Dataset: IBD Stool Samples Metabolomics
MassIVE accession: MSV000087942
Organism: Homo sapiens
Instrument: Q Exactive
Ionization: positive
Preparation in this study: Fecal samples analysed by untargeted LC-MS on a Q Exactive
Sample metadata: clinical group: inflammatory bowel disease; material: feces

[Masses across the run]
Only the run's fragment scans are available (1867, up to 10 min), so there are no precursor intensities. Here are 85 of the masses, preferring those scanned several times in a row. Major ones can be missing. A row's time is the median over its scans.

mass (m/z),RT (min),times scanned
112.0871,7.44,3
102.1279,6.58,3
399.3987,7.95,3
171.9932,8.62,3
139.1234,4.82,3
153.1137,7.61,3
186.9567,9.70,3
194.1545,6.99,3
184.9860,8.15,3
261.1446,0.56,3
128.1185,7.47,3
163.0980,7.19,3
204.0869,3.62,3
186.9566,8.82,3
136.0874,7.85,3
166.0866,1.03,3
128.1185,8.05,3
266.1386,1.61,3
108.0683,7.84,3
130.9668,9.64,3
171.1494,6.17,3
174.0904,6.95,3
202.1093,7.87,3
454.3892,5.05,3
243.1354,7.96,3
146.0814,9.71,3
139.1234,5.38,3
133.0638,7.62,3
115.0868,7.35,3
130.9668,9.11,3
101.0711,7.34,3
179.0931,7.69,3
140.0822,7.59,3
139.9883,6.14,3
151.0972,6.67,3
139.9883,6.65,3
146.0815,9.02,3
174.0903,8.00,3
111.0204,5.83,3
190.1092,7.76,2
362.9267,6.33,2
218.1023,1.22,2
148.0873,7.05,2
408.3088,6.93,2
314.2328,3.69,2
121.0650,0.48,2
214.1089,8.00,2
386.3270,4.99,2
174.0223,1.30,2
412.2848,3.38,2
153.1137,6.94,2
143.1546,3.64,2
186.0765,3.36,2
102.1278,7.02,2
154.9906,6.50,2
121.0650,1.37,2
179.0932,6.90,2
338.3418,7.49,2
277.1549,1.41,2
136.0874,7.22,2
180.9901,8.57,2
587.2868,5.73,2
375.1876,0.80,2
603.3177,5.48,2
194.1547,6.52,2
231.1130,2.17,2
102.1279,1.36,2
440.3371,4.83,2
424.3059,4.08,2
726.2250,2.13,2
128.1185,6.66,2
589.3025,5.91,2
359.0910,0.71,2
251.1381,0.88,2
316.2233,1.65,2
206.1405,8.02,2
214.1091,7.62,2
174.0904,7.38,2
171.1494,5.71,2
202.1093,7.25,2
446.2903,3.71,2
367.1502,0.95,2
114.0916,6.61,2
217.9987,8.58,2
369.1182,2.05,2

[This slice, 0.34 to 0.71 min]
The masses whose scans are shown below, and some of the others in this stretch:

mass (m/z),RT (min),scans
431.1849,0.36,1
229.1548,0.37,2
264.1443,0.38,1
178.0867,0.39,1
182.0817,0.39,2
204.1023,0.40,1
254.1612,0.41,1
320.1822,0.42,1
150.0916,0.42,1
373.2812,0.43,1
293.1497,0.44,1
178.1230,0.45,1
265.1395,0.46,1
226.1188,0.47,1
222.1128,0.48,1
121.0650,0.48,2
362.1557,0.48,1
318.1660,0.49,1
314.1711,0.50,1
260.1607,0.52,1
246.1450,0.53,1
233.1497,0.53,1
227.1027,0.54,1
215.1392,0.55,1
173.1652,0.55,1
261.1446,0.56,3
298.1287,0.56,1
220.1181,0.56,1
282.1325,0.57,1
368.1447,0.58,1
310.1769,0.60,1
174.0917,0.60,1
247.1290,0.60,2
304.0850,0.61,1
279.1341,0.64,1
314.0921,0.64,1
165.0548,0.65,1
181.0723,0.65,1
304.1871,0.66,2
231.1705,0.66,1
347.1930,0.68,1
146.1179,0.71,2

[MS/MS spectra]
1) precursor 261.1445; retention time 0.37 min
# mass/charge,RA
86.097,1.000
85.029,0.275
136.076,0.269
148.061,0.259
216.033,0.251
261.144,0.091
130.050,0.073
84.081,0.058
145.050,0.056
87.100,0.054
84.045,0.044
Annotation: Level 3: C11H20N2O5 | [M+H]+ | Leu-Glu or isomer | CC(C)CC(N)C(=O)NC(CCC(=O)O)C(=O)O.
Peaks:
- 84.045 C4H6NO+
- 84.081 C5H10N+
- 85.029 C4H5O2+
- 86.097 C5H12N+
- 130.050 C5H8NO3+
- 136.076 C8H10NO+
- 148.061 C5H10NO4+
- 261.144 C11H21N2O5+ precursor

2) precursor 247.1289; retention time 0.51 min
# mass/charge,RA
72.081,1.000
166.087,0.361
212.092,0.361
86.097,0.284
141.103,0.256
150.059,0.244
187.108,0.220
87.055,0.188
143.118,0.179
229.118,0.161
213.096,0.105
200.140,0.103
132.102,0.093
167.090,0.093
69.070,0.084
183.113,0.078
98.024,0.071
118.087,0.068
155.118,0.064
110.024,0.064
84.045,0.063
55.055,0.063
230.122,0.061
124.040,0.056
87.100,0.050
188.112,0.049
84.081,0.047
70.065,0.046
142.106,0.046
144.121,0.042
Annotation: Likely formula C10H18N2O5 ([M+H]+, ion C10H19N2O5+).
Ranked candidates for C10H18N2O5 [M+H]+:
- Asp-Ile, CCC(C)C(NC(=O)C(N)CC(=O)O)C(=O)O (0.07)
- aspartylleucine, CC(C)CC(NC(=O)C(N)CC(=O)O)C(=O)O (0.06)
- other (0.87)
Peaks:
- 55.055 C4H7+
- 69.070 C5H9+
- 70.065 C4H8N+
- 72.081 C4H10N+
- 84.045 C4H6NO+
- 84.081 C5H10N+
- 86.097 C5H12N+
- 87.055 C3H7N2O+
- 98.024 C4H4NO2+
- 110.024 C5H4NO2+
- 118.087 C5H12NO2+
- 124.040 C6H6NO2+
- 132.102 C6H14NO2+
- 141.103 C7H13N2O+
- 143.118 C7H15N2O+
- 155.118 C8H15N2O+ loss of C2H4O4
- 166.087 C9H12NO2+
- 183.113 C9H15N2O2+ loss of CH2O2 + H2O
- 187.108 C8H15N2O3+ loss of C2H4O2
- 212.092 C10H14NO4+ loss of H2O + NH3
- 229.118 C10H17N2O4+ loss of H2O

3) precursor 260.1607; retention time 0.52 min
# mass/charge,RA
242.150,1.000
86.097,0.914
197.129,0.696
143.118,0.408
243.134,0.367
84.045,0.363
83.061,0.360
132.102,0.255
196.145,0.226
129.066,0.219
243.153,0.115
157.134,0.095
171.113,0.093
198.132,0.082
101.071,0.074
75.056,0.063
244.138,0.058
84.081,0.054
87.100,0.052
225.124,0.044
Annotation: Likely formula C11H21N3O4 ([M+H]+, ion C11H22N3O4+).
Ranked candidates for C11H21N3O4 [M+H]+:
- Gln-Ile, CCC(C)C(NC(=O)C(N)CCC(N)=O)C(=O)O (0.10)
- Gln-Leu, CC(C)CC(NC(=O)C(N)CCC(N)=O)C(=O)O (0.06)
- other (0.84)
Peaks:
- 75.056 C2H7N2O+
- 83.061 C4H7N2+
- 84.045 C4H6NO+
- 84.081 C5H10N+
- 86.097 C5H12N+
- 101.071 C4H9N2O+
- 129.066 C5H9N2O2+
- 132.102 C6H14NO2+
- 143.118 C7H15N2O+
- 157.134 C8H17N2O+
- 171.113 C8H15N2O2+ loss of C3H7NO2
- 196.145 C10H18N3O+ loss of CH2O2 + H2O
- 197.129 C10H17N2O2+ loss of CH5NO2
- 225.124 C11H17N2O3+ loss of H2O + NH3
- 242.150 C11H20N3O3+ loss of H2O
- 243.134 C11H19N2O4+ loss of NH3

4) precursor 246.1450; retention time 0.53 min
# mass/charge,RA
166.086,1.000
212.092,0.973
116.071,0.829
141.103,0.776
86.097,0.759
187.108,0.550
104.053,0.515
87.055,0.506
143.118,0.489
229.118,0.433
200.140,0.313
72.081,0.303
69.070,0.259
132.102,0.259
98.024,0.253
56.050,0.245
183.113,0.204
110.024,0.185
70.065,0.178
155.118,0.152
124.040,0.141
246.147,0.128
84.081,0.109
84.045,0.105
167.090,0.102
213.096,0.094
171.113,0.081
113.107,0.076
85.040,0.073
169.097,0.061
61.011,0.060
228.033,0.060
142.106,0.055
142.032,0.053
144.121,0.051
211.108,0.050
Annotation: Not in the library, but it fragments like aspartylleucine (CC(C)CC(NC(=O)C(N)CC(=O)O)C(=O)O) offset by -0.9840 = +HN -O. 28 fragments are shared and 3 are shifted. Formula C10H19N3O4, [M+H]+. Treat the relationship as a lead only.
Peaks:
- 56.050 C3H6N+
- 69.070 C5H9+
- 70.065 C4H8N+
- 72.081 C4H10N+
- 84.045 C4H6NO+
- 84.081 C5H10N+
- 85.040 C3H5N2O+
- 86.097 C5H12N+
- 87.055 C3H7N2O+
- 98.024 C4H4NO2+
- 110.024 C5H4NO2+
- 113.107 C6H13N2+
- 116.071 C5H10NO2+
- 124.040 C6H6NO2+
- 132.102 C6H14NO2+
- 141.103 C7H13N2O+
- 143.118 C7H15N2O+
- 155.118 C8H15N2O+ loss of C2H5NO3
- 166.086 C9H12NO2+
- 169.097 C8H13N2O2+ loss of C2H7NO2
- 183.113 C9H15N2O2+ loss of CH5NO2
- 187.108 C8H15N2O3+ loss of C2H5NO
- 200.140 C9H18N3O2+ loss of CH2O2
- 211.108 C10H15N2O3+ loss of H2O + NH3
- 229.118 C10H17N2O4+ loss of NH3
- 246.147 C10H20N3O4+ precursor

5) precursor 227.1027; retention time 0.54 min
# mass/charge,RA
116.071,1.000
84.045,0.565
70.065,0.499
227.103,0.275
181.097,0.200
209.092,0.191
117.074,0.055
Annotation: Level 2: PyroGlu-Pro | C10H14N2O4 | [M+H]+ | O=C1CCC(C(=O)N2CCCC2C(=O)O)N1 A positional isomer or stereoisomer could give the same spectrum.
Peaks:
- 70.065 C4H8N+ pyrrolinium (proline/pyrrolidine immonium)
- 84.045 C4H6NO+ from *C1CCC(=O)N1
- 116.071 C5H10NO2+
- 181.097 C9H13N2O2+ loss of CH2O2
- 209.092 C10H13N2O3+ loss of H2O
- 227.103 C10H15N2O4+ precursor

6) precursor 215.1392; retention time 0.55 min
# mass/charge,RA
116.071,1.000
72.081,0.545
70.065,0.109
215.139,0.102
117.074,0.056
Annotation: Putatively Valylproline (C10H18N2O3, [M+H]+): CC(C)C(N)C(=O)N1CCCC1C(=O)O.
Peaks:
- 70.065 C4H8N+ pyrrolinium (proline/pyrrolidine immonium)
- 72.081 C4H10N+ valine immonium
- 116.071 C5H10NO2+ from *N1CCCC1C(=O)O
- 215.139 C10H19N2O3+ precursor

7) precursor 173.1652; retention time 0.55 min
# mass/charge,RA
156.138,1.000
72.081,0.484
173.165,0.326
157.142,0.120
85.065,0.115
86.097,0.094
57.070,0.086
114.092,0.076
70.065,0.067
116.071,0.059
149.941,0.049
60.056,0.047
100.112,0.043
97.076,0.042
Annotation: Likely formula C9H20N2O ([M+H]+, ion C9H21N2O+).
Peaks:
- 57.070 C4H9+
- 70.065 C4H8N+
- 72.081 C4H10N+
- 85.065 C5H9O+ loss of C4H12N2
- 86.097 C5H12N+ loss of C4H9NO
- 100.112 C6H14N+ loss of C3H7NO
- 114.092 C6H12NO+ loss of C3H9N
- 156.138 C9H18NO+ loss of NH3
- 173.165 C9H21N2O+ precursor

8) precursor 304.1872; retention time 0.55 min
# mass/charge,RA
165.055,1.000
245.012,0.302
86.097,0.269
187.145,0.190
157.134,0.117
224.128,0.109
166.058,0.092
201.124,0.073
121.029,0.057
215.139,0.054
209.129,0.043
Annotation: Likely formula C13H25N3O5 ([M+H]+, ion C13H26N3O5+). This scan alone may not settle the call.
Peaks:
- 86.097 C5H12N+
- 121.029 C7H5O2+
- 157.134 C8H17N2O+
- 165.055 C9H9O3+
- 187.145 C9H19N2O2+
- 201.124 C9H17N2O3+
- 209.129 C11H17N2O2+
- 215.139 C10H19N2O3+ loss of C3H7NO2
- 224.128 C12H18NO3+

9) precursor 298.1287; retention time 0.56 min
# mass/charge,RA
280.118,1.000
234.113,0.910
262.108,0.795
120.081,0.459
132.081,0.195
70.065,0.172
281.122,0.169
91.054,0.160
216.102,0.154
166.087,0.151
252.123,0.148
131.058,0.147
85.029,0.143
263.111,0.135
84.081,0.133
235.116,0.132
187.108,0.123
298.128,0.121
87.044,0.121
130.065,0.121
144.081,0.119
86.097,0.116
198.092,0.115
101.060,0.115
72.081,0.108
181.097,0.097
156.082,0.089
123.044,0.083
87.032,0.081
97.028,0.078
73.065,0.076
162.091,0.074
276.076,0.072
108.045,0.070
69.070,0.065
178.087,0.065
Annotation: Likely formula C14H19NO6 ([M+H]+, ion C14H20NO6+). Likely class: Carboxylic acids and derivatives.
Ranked candidates for C14H19NO6 [M+H]+:
- O=C(O)C(Cc1ccccc1)NCC1(O)OCC(O)C1O (0.24)
- O=C(O)C(Cc1ccccc1)NCC(=O)C(O)C(O)CO (0.19)
- other (0.57)
Peaks:
- 69.070 C5H9+
- 70.065 C4H8N+
- 72.081 C4H10N+
- 73.065 C4H9O+
- 84.081 C5H10N+
- 85.029 C4H5O2+
- 86.097 C5H12N+
- 87.044 C4H7O2+
- 91.054 C7H7+
- 97.028 C5H5O2+
- 101.060 C5H9O2+
- 108.045 C6H6NO+
- 120.081 C8H10N+
- 123.044 C7H7O2+
- 130.065 C9H8N+
- 132.081 C9H10N+
- 144.081 C10H10N+
- 156.082 C11H10N+
- 162.091 C10H12NO+
- 166.087 C9H12NO2+
- 178.087 C10H12NO2+
- 198.092 C13H12NO+
- 216.102 C13H14NO2+
- 234.113 C13H16NO3+ loss of CH2O2 + H2O
- 252.123 C13H18NO4+ loss of CH2O2
- 262.108 C14H16NO4+ loss of 2 H2O
- 280.118 C14H18NO5+ loss of H2O
- 298.128 C14H20NO6+ precursor

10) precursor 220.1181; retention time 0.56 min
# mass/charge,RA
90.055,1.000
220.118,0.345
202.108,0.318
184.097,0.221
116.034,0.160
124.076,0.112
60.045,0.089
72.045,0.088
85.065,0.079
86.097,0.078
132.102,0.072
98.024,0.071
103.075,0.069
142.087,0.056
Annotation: Level 2: pantothenic acid | C9H17NO5 | [M+H]+ | CC(C)(CO)C(O)C(=O)NCCC(=O)O.
Peaks:
- 72.045 C3H6NO+
- 85.065 C5H9O+
- 86.097 C5H12N+
- 90.055 C3H8NO2+
- 98.024 C4H4NO2+
- 103.075 C5H11O2+ from *C(O)C(C)(C)CO
- 116.034 C4H6NO3+ from *C(=O)NCCC(=O)O
- 124.076 C7H10NO+
- 142.087 C7H12NO2+ loss of C2H6O3
- 184.097 C9H14NO3+ loss of 2 H2O
- 202.108 C9H16NO4+ loss of H2O
- 220.118 C9H18NO5+ precursor

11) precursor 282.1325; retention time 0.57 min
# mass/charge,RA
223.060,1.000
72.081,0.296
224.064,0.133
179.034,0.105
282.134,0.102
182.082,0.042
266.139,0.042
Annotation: Tentative composition C14H20NO5+.
Peaks:
- 72.081 C4H10N+
- 179.034 C9H7O4+
- 182.082 C9H12NO3+
- 223.060 C11H11O5+ loss of C3H9N
- 282.134 C14H20NO5+ precursor

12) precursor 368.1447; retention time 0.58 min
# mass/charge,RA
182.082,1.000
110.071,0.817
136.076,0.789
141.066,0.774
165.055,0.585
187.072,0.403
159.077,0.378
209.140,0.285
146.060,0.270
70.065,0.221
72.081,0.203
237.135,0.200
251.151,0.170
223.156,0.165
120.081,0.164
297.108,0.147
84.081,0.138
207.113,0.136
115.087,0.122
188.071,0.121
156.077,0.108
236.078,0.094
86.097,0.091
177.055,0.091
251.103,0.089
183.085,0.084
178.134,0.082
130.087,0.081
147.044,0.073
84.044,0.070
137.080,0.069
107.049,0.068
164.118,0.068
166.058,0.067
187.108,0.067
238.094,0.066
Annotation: Likely formula C16H21N3O7 ([M+H]+, ion C16H22N3O7+).
Peaks:
- 70.065 C4H8N+
- 72.081 C4H10N+
- 84.044 C4H6NO+
- 84.081 C5H10N+
- 86.097 C5H12N+
- 107.049 C7H7O+
- 110.071 C5H8N3+
- 115.087 C5H11N2O+
- 120.081 C8H10N+
- 130.087 C6H12NO2+
- 136.076 C8H10NO+
- 141.066 C6H9N2O2+
- 146.060 C9H8NO+
- 147.044 C9H7O2+
- 156.077 C6H10N3O2+
- 159.077 C6H11N2O3+
- 164.118 C9H14N3+
- 165.055 C9H9O3+
- 177.055 C10H9O3+
- 178.134 C10H16N3+
- 182.082 C9H12NO3+
- 187.072 C7H11N2O4+
- 187.108 C8H15N2O3+
- 188.071 C11H10NO2+
- 207.113 C11H15N2O2+
- 251.103 C12H15N2O4+
- 297.108 C13H17N2O6+ loss of C3H5NO

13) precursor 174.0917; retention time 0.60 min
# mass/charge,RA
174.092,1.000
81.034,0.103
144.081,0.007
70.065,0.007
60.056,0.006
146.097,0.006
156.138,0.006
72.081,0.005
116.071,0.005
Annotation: The ion is C11H12NO+.
Peaks:
- 70.065 C4H8N+
- 81.034 C5H5O+ loss of C6H7N
- 144.081 C10H10N+ loss of CH2O
- 146.097 C10H12N+ loss of CO
- 174.092 C11H12NO+ precursor

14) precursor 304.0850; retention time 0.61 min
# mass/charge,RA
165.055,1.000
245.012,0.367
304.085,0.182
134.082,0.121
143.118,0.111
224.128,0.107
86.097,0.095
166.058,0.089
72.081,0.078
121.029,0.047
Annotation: Likely formula C12H18NO6S ([M]+, ion C12H18NO6S+).
Ranked candidates for C12H18NO6S [M]+:
- C[N+](C)(C)CCOC(=O)c1ccc(OS(=O)(=O)O)cc1 (in silico) (0.07)
- C[N+](C)(C)CCOC(=O)c1cccc(OS(=O)(=O)O)c1 (in silico) (0.05)
- other (0.88)
Peaks:
- 72.081 C4H10N+
- 86.097 C5H12N+
- 121.029 C7H5O2+
- 134.082 C5H12NO3+
- 165.055 C9H9O3+
- 224.128 C12H18NO3+ loss of SO3
- 245.012 C9H9O6S+ loss of C3H9N
- 304.085 C12H18NO6S+ precursor

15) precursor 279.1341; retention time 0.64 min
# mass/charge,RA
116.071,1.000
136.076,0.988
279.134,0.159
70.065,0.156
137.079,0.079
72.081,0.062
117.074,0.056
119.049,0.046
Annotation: Neutral formula C14H18N2O4 ([M+H]+); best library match tyrosyl-proline, SMILES C1CCC(C(=O)O)N1C(=O)C(N)Cc1ccc(O)cc1.
Peaks:
- 70.065 C4H8N+ pyrrolinium (proline/pyrrolidine immonium)
- 72.081 C4H10N+
- 116.071 C5H10NO2+ from *N1CCCC1C(=O)O
- 119.049 C8H7O+
- 136.076 C8H10NO+ tyrosine immonium
- 279.134 C14H19N2O4+ precursor

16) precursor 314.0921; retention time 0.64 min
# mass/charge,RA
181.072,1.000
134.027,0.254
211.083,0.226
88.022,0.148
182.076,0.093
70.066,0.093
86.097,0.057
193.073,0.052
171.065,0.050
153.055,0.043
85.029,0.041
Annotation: Tentative composition C11H16N5O4S+.
Ranked candidates for C11H15N5O4S [M+H]+:
- Cn1c(=O)c2c(ncn2CSCC(N)C(=O)O)n(C)c1=O (in silico) (0.13)
- Cn1c(=O)c2c(ncn2CNC(CS)C(=O)O)n(C)c1=O (in silico) (0.03)
- other (0.84)
Peaks:
- 70.066 C4H8N+
- 85.029 C4H5O2+
- 86.097 C5H12N+
- 88.022 C3H6NS+
- 134.027 C4H8NO2S+
- 153.055 C8H9O3+
- 171.065 C8H11O4+
- 181.072 C7H9N4O2+
- 193.073 C8H9N4O2+
- 211.083 C8H11N4O3+

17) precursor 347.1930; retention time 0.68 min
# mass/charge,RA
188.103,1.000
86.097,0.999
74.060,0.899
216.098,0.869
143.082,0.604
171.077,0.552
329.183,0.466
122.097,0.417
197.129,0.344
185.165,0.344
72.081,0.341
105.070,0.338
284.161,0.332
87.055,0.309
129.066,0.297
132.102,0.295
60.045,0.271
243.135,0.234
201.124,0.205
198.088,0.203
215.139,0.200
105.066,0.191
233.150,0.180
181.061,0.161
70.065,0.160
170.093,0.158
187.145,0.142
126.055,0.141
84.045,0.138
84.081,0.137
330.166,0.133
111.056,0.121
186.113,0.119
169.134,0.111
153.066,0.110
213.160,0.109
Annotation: Likely formula C14H26N4O6 ([M+H]+, ion C14H27N4O6+).
Ranked candidates for C14H26N4O6 [M+H]+:
- Asn-Thr-Leu, CC(C)CC(NC(=O)C(NC(=O)C(N)CC(N)=O)C(C)O)C(=O)O (0.13)
- Asn-Thr-Ile, CCC(C)C(NC(=O)C(NC(=O)C(N)CC(N)=O)C(C)O)C(=O)O (0.06)
- other (0.81)
Peaks:
- 60.045 C2H6NO+
- 70.065 C4H8N+
- 72.081 C4H10N+
- 74.060 C3H8NO+
- 84.045 C4H6NO+
- 84.081 C5H10N+
- 86.097 C5H12N+
- 87.055 C3H7N2O+
- 105.066 C3H9N2O2+
- 105.070 C8H9+
- 111.056 C5H7N2O+
- 122.097 C8H12N+
- 126.055 C6H8NO2+
- 129.066 C5H9N2O2+
- 132.102 C6H14NO2+
- 143.082 C6H11N2O2+
- 153.066 C7H9N2O2+
- 169.134 C9H17N2O+
- 170.093 C7H12N3O2+
- 171.077 C7H11N2O3+
- 181.061 C8H9N2O3+
- 185.165 C10H21N2O+
- 186.113 C9H16NO3+
- 187.145 C9H19N2O2+
- 188.103 C7H14N3O3+
- 197.129 C10H17N2O2+
- 198.088 C8H12N3O3+
- 201.124 C9H17N2O3+
- 213.160 C11H21N2O2+
- 215.139 C10H19N2O3+
- 216.098 C8H14N3O4+
- 233.150 C10H21N2O4+
- 243.135 C11H19N2O4+
- 284.161 C13H22N3O4+ loss of CH5NO2
- 329.183 C14H25N4O5+ loss of H2O
- 330.166 C14H24N3O6+ loss of NH3

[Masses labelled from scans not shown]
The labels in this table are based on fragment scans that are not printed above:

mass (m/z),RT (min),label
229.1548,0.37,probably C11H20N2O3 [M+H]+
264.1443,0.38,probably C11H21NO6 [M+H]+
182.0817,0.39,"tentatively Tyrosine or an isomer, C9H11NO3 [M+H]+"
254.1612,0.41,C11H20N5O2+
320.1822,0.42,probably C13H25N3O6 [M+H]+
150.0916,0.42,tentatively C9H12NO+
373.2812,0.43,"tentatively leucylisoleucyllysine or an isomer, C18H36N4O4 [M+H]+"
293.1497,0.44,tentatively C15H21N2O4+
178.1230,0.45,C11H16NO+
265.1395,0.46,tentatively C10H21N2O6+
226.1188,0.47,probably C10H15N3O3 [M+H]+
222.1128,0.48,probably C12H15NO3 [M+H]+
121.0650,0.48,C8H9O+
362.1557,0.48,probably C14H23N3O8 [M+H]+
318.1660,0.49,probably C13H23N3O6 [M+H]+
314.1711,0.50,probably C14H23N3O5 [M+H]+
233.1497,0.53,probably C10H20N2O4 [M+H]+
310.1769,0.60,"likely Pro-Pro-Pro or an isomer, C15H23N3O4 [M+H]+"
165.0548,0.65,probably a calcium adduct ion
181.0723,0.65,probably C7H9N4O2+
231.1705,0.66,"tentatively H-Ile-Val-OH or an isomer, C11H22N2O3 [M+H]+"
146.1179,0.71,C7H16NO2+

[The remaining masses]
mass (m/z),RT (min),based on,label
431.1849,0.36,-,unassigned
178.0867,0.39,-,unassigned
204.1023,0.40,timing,probably [M+H-H2O]+ of the molecule that gives 222.1128 (C12H15NO3)
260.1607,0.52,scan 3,probably C11H21N3O4 [M+H]+
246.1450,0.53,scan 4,probably C10H19N3O4 [M+H]+
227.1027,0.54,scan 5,"putatively PyroGlu-Pro, C10H14N2O4 [M+H]+"
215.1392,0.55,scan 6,"putatively Valylproline, C10H18N2O3 [M+H]+"
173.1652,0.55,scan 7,probably C9H20N2O [M+H]+
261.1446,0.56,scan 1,"tentatively Leu-Glu or an isomer, C11H20N2O5 [M+H]+"
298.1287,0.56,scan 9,probably C14H19NO6 [M+H]+
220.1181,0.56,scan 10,"putatively pantothenic acid, C9H17NO5 [M+H]+"
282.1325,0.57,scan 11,tentatively C14H20NO5+
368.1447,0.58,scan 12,probably C16H21N3O7 [M+H]+
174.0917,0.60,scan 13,C11H12NO+
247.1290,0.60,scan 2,probably C10H18N2O5 [M+H]+
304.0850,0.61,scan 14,probably C12H18NO6S [M]+
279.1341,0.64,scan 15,"putatively tyrosyl-proline, C14H18N2O4 [M+H]+"
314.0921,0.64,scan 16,tentatively C11H16N5O4S+
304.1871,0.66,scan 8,probably C13H25N3O5 [M+H]+
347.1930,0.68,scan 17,probably C14H26N4O6 [M+H]+

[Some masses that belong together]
- At 0.48 min, 2 masses probably come from one molecule, C12H15NO3: 222.1128 [M+H]+ and 204.1023 [M+H-H2O]+.